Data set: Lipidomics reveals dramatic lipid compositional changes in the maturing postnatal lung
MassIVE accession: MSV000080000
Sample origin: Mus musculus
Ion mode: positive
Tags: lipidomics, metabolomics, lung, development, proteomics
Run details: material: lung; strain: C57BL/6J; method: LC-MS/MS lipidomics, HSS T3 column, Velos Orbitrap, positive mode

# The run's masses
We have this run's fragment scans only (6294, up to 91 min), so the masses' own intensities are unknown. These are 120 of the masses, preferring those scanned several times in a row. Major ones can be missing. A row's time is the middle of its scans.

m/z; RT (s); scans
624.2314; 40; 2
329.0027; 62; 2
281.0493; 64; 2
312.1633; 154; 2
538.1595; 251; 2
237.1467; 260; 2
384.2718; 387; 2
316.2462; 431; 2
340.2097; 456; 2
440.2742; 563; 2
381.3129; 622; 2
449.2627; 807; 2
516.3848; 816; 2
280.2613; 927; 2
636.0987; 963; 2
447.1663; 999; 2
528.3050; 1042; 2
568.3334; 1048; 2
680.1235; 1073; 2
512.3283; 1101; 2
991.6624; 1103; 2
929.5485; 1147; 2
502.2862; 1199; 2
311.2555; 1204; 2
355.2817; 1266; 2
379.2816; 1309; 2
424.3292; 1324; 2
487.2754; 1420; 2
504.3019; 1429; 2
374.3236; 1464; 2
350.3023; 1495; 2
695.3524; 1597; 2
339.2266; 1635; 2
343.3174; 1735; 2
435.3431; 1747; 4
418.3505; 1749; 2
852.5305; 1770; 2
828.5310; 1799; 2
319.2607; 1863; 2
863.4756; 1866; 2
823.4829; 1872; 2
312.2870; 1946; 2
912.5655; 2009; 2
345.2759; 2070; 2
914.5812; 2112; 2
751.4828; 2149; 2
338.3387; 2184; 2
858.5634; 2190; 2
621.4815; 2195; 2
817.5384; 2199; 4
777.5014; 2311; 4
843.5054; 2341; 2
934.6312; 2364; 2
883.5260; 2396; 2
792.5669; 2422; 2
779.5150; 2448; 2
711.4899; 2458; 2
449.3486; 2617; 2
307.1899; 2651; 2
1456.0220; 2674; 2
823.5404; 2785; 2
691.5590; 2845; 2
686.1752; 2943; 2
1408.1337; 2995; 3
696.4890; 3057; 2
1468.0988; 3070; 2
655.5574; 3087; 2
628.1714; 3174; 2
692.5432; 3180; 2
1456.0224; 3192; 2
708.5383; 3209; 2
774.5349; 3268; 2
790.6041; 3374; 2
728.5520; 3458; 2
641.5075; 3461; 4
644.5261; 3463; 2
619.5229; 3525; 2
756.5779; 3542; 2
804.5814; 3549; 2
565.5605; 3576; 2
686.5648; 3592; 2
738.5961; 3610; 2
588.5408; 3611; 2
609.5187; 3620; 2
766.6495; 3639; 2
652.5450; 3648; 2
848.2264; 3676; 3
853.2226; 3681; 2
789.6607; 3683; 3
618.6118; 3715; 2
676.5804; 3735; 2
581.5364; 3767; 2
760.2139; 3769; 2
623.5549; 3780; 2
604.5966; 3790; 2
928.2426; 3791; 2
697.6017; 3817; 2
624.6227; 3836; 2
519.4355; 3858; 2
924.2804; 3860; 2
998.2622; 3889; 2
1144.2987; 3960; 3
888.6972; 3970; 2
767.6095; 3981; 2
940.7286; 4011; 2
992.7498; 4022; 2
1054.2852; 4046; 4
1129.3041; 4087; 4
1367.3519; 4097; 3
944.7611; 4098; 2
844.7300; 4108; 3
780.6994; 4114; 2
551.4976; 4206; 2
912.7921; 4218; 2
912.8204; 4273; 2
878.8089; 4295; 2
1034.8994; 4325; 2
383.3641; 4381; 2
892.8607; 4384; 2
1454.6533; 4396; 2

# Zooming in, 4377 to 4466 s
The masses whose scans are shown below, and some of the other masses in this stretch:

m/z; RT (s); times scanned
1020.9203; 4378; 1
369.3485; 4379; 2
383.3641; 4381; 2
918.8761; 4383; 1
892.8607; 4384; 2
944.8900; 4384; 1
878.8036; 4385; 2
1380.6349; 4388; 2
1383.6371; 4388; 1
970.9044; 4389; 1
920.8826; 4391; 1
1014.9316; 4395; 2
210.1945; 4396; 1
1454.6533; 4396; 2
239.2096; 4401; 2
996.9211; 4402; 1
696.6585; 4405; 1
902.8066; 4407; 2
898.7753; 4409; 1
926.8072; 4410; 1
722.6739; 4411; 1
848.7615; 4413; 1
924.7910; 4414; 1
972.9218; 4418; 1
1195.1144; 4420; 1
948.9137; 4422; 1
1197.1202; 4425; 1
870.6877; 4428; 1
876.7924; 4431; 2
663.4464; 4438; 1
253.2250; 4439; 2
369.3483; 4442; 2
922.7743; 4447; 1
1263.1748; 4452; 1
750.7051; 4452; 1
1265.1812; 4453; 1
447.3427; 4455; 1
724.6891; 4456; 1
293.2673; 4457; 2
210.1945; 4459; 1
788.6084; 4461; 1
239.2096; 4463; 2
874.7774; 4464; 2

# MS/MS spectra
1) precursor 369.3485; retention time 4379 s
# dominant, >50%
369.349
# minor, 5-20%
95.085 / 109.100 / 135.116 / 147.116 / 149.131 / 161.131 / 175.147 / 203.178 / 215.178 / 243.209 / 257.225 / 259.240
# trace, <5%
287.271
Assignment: Composition C27H45+; not identified further. Confidence 1.00. Class: Steroids and steroid derivatives.
Fragment ions:
369.349 = precursor
287.271 = C21H35+ loss of C6H10
259.240 = C19H31+
257.225 = C19H29+
243.209 = C18H27+
215.178 = C16H23+
203.178 = C15H23+
175.147 = C13H19+
161.131 = C12H17+
149.131 = C11H17+
147.116 = C11H15+
135.116 = C10H15+
109.100 = C8H13+
95.085 = C7H11+

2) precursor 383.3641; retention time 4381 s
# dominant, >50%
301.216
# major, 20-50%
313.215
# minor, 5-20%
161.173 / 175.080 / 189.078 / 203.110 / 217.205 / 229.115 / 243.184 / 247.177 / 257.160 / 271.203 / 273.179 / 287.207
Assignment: Composition C28H47+; not identified further. This scan alone may not settle the call. Some main peaks are unassigned, so the spectrum may be mixed.

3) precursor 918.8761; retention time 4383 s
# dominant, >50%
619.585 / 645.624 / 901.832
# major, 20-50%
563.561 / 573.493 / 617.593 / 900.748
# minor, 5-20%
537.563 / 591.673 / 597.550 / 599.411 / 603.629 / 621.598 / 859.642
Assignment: Tentative composition C59H116NO5+.

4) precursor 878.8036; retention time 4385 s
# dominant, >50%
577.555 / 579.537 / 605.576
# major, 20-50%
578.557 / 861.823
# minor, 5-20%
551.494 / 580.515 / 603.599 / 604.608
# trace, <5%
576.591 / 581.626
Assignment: Composition C55H108NO6+; not identified further.

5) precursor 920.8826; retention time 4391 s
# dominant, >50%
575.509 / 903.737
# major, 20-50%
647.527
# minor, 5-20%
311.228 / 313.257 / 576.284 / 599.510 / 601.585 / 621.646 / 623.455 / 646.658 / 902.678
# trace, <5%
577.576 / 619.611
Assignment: Tentative composition C59H116NO5+. What was isolated is the M+2 isotope of that ion.

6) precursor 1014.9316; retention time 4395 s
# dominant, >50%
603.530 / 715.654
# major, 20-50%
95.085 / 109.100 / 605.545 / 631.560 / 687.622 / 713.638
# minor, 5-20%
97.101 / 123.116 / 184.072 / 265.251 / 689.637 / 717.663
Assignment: Level 3: TG 62:3 | C65H120O6 | [M+NH4]+.
Fragment ions:
715.654 = C47H87O4+
713.638 = C47H85O4+
689.637 = C45H85O4+
687.622 = C45H83O4+
631.560 = C41H75O4+
605.545 = C39H73O4+
603.530 = C39H71O4+
265.251 = C18H33O+
123.116 = C9H15+
109.100 = C8H13+
97.101 = C7H13+
95.085 = C7H11+

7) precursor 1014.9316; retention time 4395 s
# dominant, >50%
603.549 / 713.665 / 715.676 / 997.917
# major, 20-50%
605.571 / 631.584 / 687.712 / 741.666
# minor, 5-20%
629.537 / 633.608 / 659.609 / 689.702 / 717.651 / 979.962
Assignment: Composition C65H124NO6+; not identified further. This scan alone may not settle the call. Confidence 0.98.
Fragment ions:
715.676 = C44H91O6+
713.665 = C47H87NO3+•
631.584 = C38H79O6+

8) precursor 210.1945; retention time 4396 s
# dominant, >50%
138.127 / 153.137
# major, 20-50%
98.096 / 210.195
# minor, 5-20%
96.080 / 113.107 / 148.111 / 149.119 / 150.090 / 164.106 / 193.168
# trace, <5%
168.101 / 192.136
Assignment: Ion C12H24N3+, likely [M+H]+ of C12H23N3; structure open. Confidence 0.85.
Fragment ions:
210.195 = precursor
193.168 = C12H21N2+ loss of NH3
153.137 = C9H17N2+ loss of C3H7N
138.127 = C9H16N+ loss of C3H8N2
113.107 = C6H13N2+ loss of C6H11N
98.096 = C6H12N+
96.080 = C6H10N+

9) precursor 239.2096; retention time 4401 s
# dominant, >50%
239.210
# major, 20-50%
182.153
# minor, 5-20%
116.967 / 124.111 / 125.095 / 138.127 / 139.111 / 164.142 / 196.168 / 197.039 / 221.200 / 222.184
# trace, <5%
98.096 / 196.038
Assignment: Ion C14H27N2O+, likely [M+H]+ of C14H26N2O; structure open. Confidence 0.72.
Fragment ions:
239.210 = precursor
222.184 = C14H24NO+ loss of NH3
221.200 = C14H25N2+ loss of H2O
196.168 = C12H22NO+ loss of C2H5N
182.153 = C11H20NO+ loss of C3H7N
164.142 = C11H18N+ loss of C3H9NO
139.111 = C9H15O+
138.127 = C9H16N+
125.095 = C8H13O+
124.111 = C8H14N+
98.096 = C6H12N+

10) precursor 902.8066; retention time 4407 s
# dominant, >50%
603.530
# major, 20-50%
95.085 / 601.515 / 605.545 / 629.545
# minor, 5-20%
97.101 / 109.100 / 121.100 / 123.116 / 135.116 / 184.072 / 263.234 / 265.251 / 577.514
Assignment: triacylglycerol; TG 54:3; C57H104O6; [M+NH4]+.
Fragment ions:
629.545 = C41H73O4+
605.545 = C39H73O4+
603.530 = C39H71O4+
601.515 = C39H69O4+
577.514 = C37H69O4+
265.251 = C18H33O+
263.234 = C18H31O+
135.116 = C10H15+
123.116 = C9H15+
121.100 = C9H13+
109.100 = C8H13+
97.101 = C7H13+
95.085 = C7H11+

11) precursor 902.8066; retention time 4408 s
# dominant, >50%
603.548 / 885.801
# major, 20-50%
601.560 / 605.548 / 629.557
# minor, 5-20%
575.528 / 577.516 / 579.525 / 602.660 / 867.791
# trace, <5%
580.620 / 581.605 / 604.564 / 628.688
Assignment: Composition C57H108NO6+; not identified further.

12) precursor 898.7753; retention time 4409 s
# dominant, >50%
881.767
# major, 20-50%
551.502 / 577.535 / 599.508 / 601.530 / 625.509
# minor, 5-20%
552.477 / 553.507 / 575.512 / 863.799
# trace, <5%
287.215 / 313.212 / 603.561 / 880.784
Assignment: Tentative composition C57H104NO6+.

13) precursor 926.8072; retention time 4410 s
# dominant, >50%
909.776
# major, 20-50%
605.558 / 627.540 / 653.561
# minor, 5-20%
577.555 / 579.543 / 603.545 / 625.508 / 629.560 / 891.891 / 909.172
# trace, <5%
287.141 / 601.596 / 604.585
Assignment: Tentative composition C59H108NO6+.

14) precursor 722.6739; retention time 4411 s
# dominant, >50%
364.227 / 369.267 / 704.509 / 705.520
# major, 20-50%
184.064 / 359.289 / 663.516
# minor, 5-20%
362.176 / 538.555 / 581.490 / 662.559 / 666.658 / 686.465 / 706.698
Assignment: Tentative composition C49H88NO2+. This scan alone may not settle the call. Some main peaks are unassigned, so the spectrum may be mixed.

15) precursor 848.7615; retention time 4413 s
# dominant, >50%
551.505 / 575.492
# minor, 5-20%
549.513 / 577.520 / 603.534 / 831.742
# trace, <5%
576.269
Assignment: Tentative composition C53H102NO6+. This scan alone may not settle the call.

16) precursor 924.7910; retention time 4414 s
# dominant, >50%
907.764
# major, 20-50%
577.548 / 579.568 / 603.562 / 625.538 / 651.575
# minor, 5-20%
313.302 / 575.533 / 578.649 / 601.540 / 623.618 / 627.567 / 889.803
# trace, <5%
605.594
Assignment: Tentative composition C59H106NO6+. This scan alone may not settle the call.

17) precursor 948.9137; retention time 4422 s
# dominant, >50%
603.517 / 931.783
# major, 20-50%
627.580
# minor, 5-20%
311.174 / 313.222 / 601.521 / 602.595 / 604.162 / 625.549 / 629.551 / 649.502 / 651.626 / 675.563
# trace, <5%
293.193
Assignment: Tentative composition C61H120NO5+. What was isolated is the M+2 isotope of that ion.

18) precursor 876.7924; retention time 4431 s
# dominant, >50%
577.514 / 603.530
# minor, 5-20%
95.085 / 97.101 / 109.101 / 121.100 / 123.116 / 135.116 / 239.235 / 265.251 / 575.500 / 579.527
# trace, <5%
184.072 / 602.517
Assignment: [M+NH4]+ of TG 52:2, C55H102O6 (rule-based lipid annotation).
Fragment ions:
603.530 = C39H71O4+
577.514 = C37H69O4+
575.500 = C37H67O4+
265.251 = C18H33O+
239.235 = C16H31O+
135.116 = C10H15+
123.116 = C9H15+
121.100 = C9H13+
109.101 = C8H13+
97.101 = C7H13+
95.085 = C7H11+

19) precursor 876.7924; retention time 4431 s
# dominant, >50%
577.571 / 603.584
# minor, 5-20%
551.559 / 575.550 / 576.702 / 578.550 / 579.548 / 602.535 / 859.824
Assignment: Composition C55H106NO6+; not identified further. This scan alone may not settle the call.

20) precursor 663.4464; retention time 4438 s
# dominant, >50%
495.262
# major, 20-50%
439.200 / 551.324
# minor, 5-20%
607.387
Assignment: Likely Tris(2,4-di-tert-butylphenyl)phosphate, CC(C)(C)c1ccc(OP(=O)(Oc2ccc(C(C)(C)C)cc2C(C)(C)C)Oc2ccc(C(C)(C)C)cc2C(C)(C)C)c(C(C)(C)C)c1 or a close isomer (C42H63O4P, [M+H]+). Confidence 0.75. Class: Organic phosphoric acids and derivatives.
Candidates for C42H63O4P [M+H]+, with the chance of each:
Tris(2,4-di-tert-butylphenyl)phosphate, CC(C)(C)c1ccc(OP(=O)(Oc2ccc(C(C)(C)C)cc2C(C)(C)C)Oc2ccc(C(C)(C)C)cc2C(C)(C)C)c(C(C)(C)C)c1: 0.40
tris(3,5-ditert-butylphenyl) phosphate, CC(C)(C)c1cc(OP(=O)(Oc2cc(C(C)(C)C)cc(C(C)(C)C)c2)Oc2cc(C(C)(C)C)cc(C(C)(C)C)c2)cc(C(C)(C)C)c1: 0.04
none of these: 0.56
Fragment ions:
607.387 = C38H56O4P+ loss of C4H8
551.324 = C34H48O4P+
495.262 = C30H40O4P+
439.200 = C26H32O4P+

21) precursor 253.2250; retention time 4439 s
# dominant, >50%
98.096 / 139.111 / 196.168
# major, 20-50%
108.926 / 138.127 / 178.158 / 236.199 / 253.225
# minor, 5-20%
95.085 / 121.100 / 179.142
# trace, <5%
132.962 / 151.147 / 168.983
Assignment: Composition C15H29N2O+; not identified further. Confidence 0.99.
Fragment ions:
253.225 = precursor
236.199 = C15H26NO+ loss of NH3
196.168 = C12H22NO+ loss of C3H7N
179.142 = C12H19O+ loss of C3H10N2
178.158 = C12H20N+ loss of C3H9NO
151.147 = C11H19+
139.111 = C9H15O+
138.127 = C9H16N+
121.100 = C9H13+
98.096 = C6H12N+
95.085 = C7H11+

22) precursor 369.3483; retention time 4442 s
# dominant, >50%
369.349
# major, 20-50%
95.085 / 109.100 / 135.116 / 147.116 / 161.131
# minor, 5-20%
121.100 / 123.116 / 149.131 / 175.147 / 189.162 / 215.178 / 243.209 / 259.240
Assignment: Composition C27H45+; not identified further. Confidence 1.00.
Fragment ions:
369.349 = precursor
259.240 = C19H31+
243.209 = C18H27+
215.178 = C16H23+
189.162 = C14H21+
175.147 = C13H19+
161.131 = C12H17+
149.131 = C11H17+
147.116 = C11H15+
135.116 = C10H15+
123.116 = C9H15+
121.100 = C9H13+
109.100 = C8H13+
95.085 = C7H11+

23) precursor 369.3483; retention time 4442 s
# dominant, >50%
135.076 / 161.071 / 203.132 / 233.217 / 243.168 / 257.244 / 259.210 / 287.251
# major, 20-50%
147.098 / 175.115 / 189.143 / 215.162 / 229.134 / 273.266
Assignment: Composition C27H45+; not identified further. This scan alone may not settle the call. Some main peaks are unassigned, so the spectrum may be mixed.

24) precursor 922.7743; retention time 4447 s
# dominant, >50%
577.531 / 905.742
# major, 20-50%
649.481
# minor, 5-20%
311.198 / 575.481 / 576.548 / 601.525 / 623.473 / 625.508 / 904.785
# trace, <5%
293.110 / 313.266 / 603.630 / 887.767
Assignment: Tentative composition C59H104NO6+. Confidence 0.56.
Fragment ions:
577.531 = C41H69O+
576.548 = C41H70N+
575.481 = C40H63O2+
311.198 = C21H27O2+

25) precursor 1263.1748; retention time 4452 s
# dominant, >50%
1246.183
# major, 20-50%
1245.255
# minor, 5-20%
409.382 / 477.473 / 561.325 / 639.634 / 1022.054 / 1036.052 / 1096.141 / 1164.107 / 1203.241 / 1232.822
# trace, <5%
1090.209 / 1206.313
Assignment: Tentative composition C90H152NO+. This ion alone may not settle the call.

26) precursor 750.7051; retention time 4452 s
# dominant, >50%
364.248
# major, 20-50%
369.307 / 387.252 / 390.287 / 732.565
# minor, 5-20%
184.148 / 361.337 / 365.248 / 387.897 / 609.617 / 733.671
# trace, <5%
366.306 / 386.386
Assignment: Tentative composition C51H92NO2+. Some main peaks are unassigned, so the spectrum may be mixed.

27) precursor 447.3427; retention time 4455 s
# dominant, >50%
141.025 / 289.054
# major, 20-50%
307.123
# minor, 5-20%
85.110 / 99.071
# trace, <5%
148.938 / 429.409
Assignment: Tentative composition C28H47O4+. This scan alone may not settle the call. Some main peaks are unassigned, so the spectrum may be mixed.

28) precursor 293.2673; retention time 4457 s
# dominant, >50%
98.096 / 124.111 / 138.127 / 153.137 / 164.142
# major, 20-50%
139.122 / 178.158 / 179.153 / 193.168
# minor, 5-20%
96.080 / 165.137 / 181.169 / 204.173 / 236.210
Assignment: Ion C17H33N4+, likely [M+H]+ of C17H32N4; structure open. Confidence 0.95.
Fragment ions:
236.210 = C14H26N3+ loss of C3H7N
204.173 = C14H22N+ loss of C3H11N3
193.168 = C12H21N2+
181.169 = C11H21N2+
179.153 = C11H19N2+
178.158 = C12H20N+
165.137 = C10H17N2+
164.142 = C11H18N+
153.137 = C9H17N2+
139.122 = C8H15N2+
138.127 = C9H16N+
124.111 = C8H14N+
98.096 = C6H12N+
96.080 = C6H10N+

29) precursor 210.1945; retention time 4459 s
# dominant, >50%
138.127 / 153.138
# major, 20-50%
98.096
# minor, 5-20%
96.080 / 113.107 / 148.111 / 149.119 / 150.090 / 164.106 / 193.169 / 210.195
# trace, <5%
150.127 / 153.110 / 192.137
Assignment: Ion C12H24N3+, likely [M+H]+ of C12H23N3; structure open. Confidence 0.85.
Fragment ions:
210.195 = precursor
193.169 = C12H21N2+ loss of NH3
153.138 = C9H17N2+ loss of C3H7N
138.127 = C9H16N+ loss of C3H8N2
113.107 = C6H13N2+ loss of C6H11N
98.096 = C6H12N+
96.080 = C6H10N+

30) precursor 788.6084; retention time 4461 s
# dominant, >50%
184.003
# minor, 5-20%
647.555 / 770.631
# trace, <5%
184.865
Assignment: Tentative composition C44H87NO8P+.

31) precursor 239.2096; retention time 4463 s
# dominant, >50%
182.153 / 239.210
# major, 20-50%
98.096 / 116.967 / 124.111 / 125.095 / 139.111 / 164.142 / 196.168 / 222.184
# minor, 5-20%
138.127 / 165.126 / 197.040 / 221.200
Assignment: Ion C14H27N2O+, likely [M+H]+ of C14H26N2O; structure open. Confidence 0.71.
Fragment ions:
239.210 = precursor
222.184 = C14H24NO+ loss of NH3
221.200 = C14H25N2+ loss of H2O
196.168 = C12H22NO+ loss of C2H5N
182.153 = C11H20NO+ loss of C3H7N
165.126 = C11H17O+ loss of C3H10N2
164.142 = C11H18N+ loss of C3H9NO
139.111 = C9H15O+
138.127 = C9H16N+
125.095 = C8H13O+
124.111 = C8H14N+
98.096 = C6H12N+

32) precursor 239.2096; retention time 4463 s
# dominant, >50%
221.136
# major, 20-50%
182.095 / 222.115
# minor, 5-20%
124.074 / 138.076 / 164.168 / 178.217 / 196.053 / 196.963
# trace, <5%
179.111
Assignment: Composition C14H27N2O+; not identified further. This scan alone may not settle the call. Some main peaks are unassigned, so the spectrum may be mixed.

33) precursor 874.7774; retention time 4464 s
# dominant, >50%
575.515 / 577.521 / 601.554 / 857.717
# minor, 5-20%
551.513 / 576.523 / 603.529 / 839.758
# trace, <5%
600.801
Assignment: Tentative composition C55H104NO6+.

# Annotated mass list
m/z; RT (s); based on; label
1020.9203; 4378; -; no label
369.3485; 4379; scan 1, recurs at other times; C27H45+ (perhaps background, or a peak's tail)
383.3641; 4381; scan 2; probably C28H47+ (the spectrum may be mixed)
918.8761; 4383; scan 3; tentatively C59H116NO5+
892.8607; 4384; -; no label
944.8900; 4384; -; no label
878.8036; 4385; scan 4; probably C55H108NO6+
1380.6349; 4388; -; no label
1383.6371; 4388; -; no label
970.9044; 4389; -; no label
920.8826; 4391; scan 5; perhaps an isotope peak of C59H116NO5+
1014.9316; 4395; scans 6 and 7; TG 62:3, C65H120O6 [M+NH4]+
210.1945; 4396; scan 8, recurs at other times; probably C12H23N3 [M+H]+ (perhaps background, or a peak's tail)
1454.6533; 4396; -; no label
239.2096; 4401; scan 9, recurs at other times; probably C14H26N2O [M+H]+ (perhaps background, or a peak's tail)
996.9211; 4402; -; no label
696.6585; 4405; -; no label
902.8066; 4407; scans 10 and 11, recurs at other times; TG 54:3, C57H104O6 [M+NH4]+ (perhaps background, or a peak's tail)
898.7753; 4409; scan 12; tentatively C57H104NO6+
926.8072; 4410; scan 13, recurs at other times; tentatively C59H108NO6+ (perhaps background, or a peak's tail)
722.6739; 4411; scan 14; tentatively C49H88NO2+ (the spectrum may be mixed)
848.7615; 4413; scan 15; tentatively C53H102NO6+
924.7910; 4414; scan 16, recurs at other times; tentatively C59H106NO6+ (perhaps background, or a peak's tail)
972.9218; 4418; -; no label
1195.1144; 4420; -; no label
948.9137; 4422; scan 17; perhaps an isotope peak of C61H120NO5+
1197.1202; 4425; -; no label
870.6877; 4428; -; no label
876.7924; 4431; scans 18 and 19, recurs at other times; TG 52:2, C55H102O6 [M+NH4]+ (perhaps background, or a peak's tail)
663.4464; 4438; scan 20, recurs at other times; likely Tris(2,4-di-tert-butylphenyl)phosphate or an isomer, C42H63O4P [M+H]+, usually a lab contaminant (perhaps background, or a peak's tail)
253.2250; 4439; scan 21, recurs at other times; C15H29N2O+ (perhaps background, or a peak's tail)
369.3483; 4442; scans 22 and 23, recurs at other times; C27H45+ (perhaps background, or a peak's tail)
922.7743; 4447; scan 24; tentatively C59H104NO6+
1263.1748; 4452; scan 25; tentatively C90H152NO+
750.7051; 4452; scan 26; tentatively C51H92NO2+ (the spectrum may be mixed)
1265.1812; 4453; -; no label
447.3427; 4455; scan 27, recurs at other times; tentatively C28H47O4+ (the spectrum may be mixed) (perhaps background, or a peak's tail)
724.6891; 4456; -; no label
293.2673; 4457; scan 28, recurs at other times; probably C17H32N4 [M+H]+ (perhaps background, or a peak's tail)
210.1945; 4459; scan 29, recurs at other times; probably C12H23N3 [M+H]+ (perhaps background, or a peak's tail)
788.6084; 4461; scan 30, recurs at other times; tentatively C44H87NO8P+ (perhaps background, or a peak's tail)
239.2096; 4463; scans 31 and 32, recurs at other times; probably C14H26N2O [M+H]+ (perhaps background, or a peak's tail)
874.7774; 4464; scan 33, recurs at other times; tentatively C55H104NO6+ (perhaps background, or a peak's tail)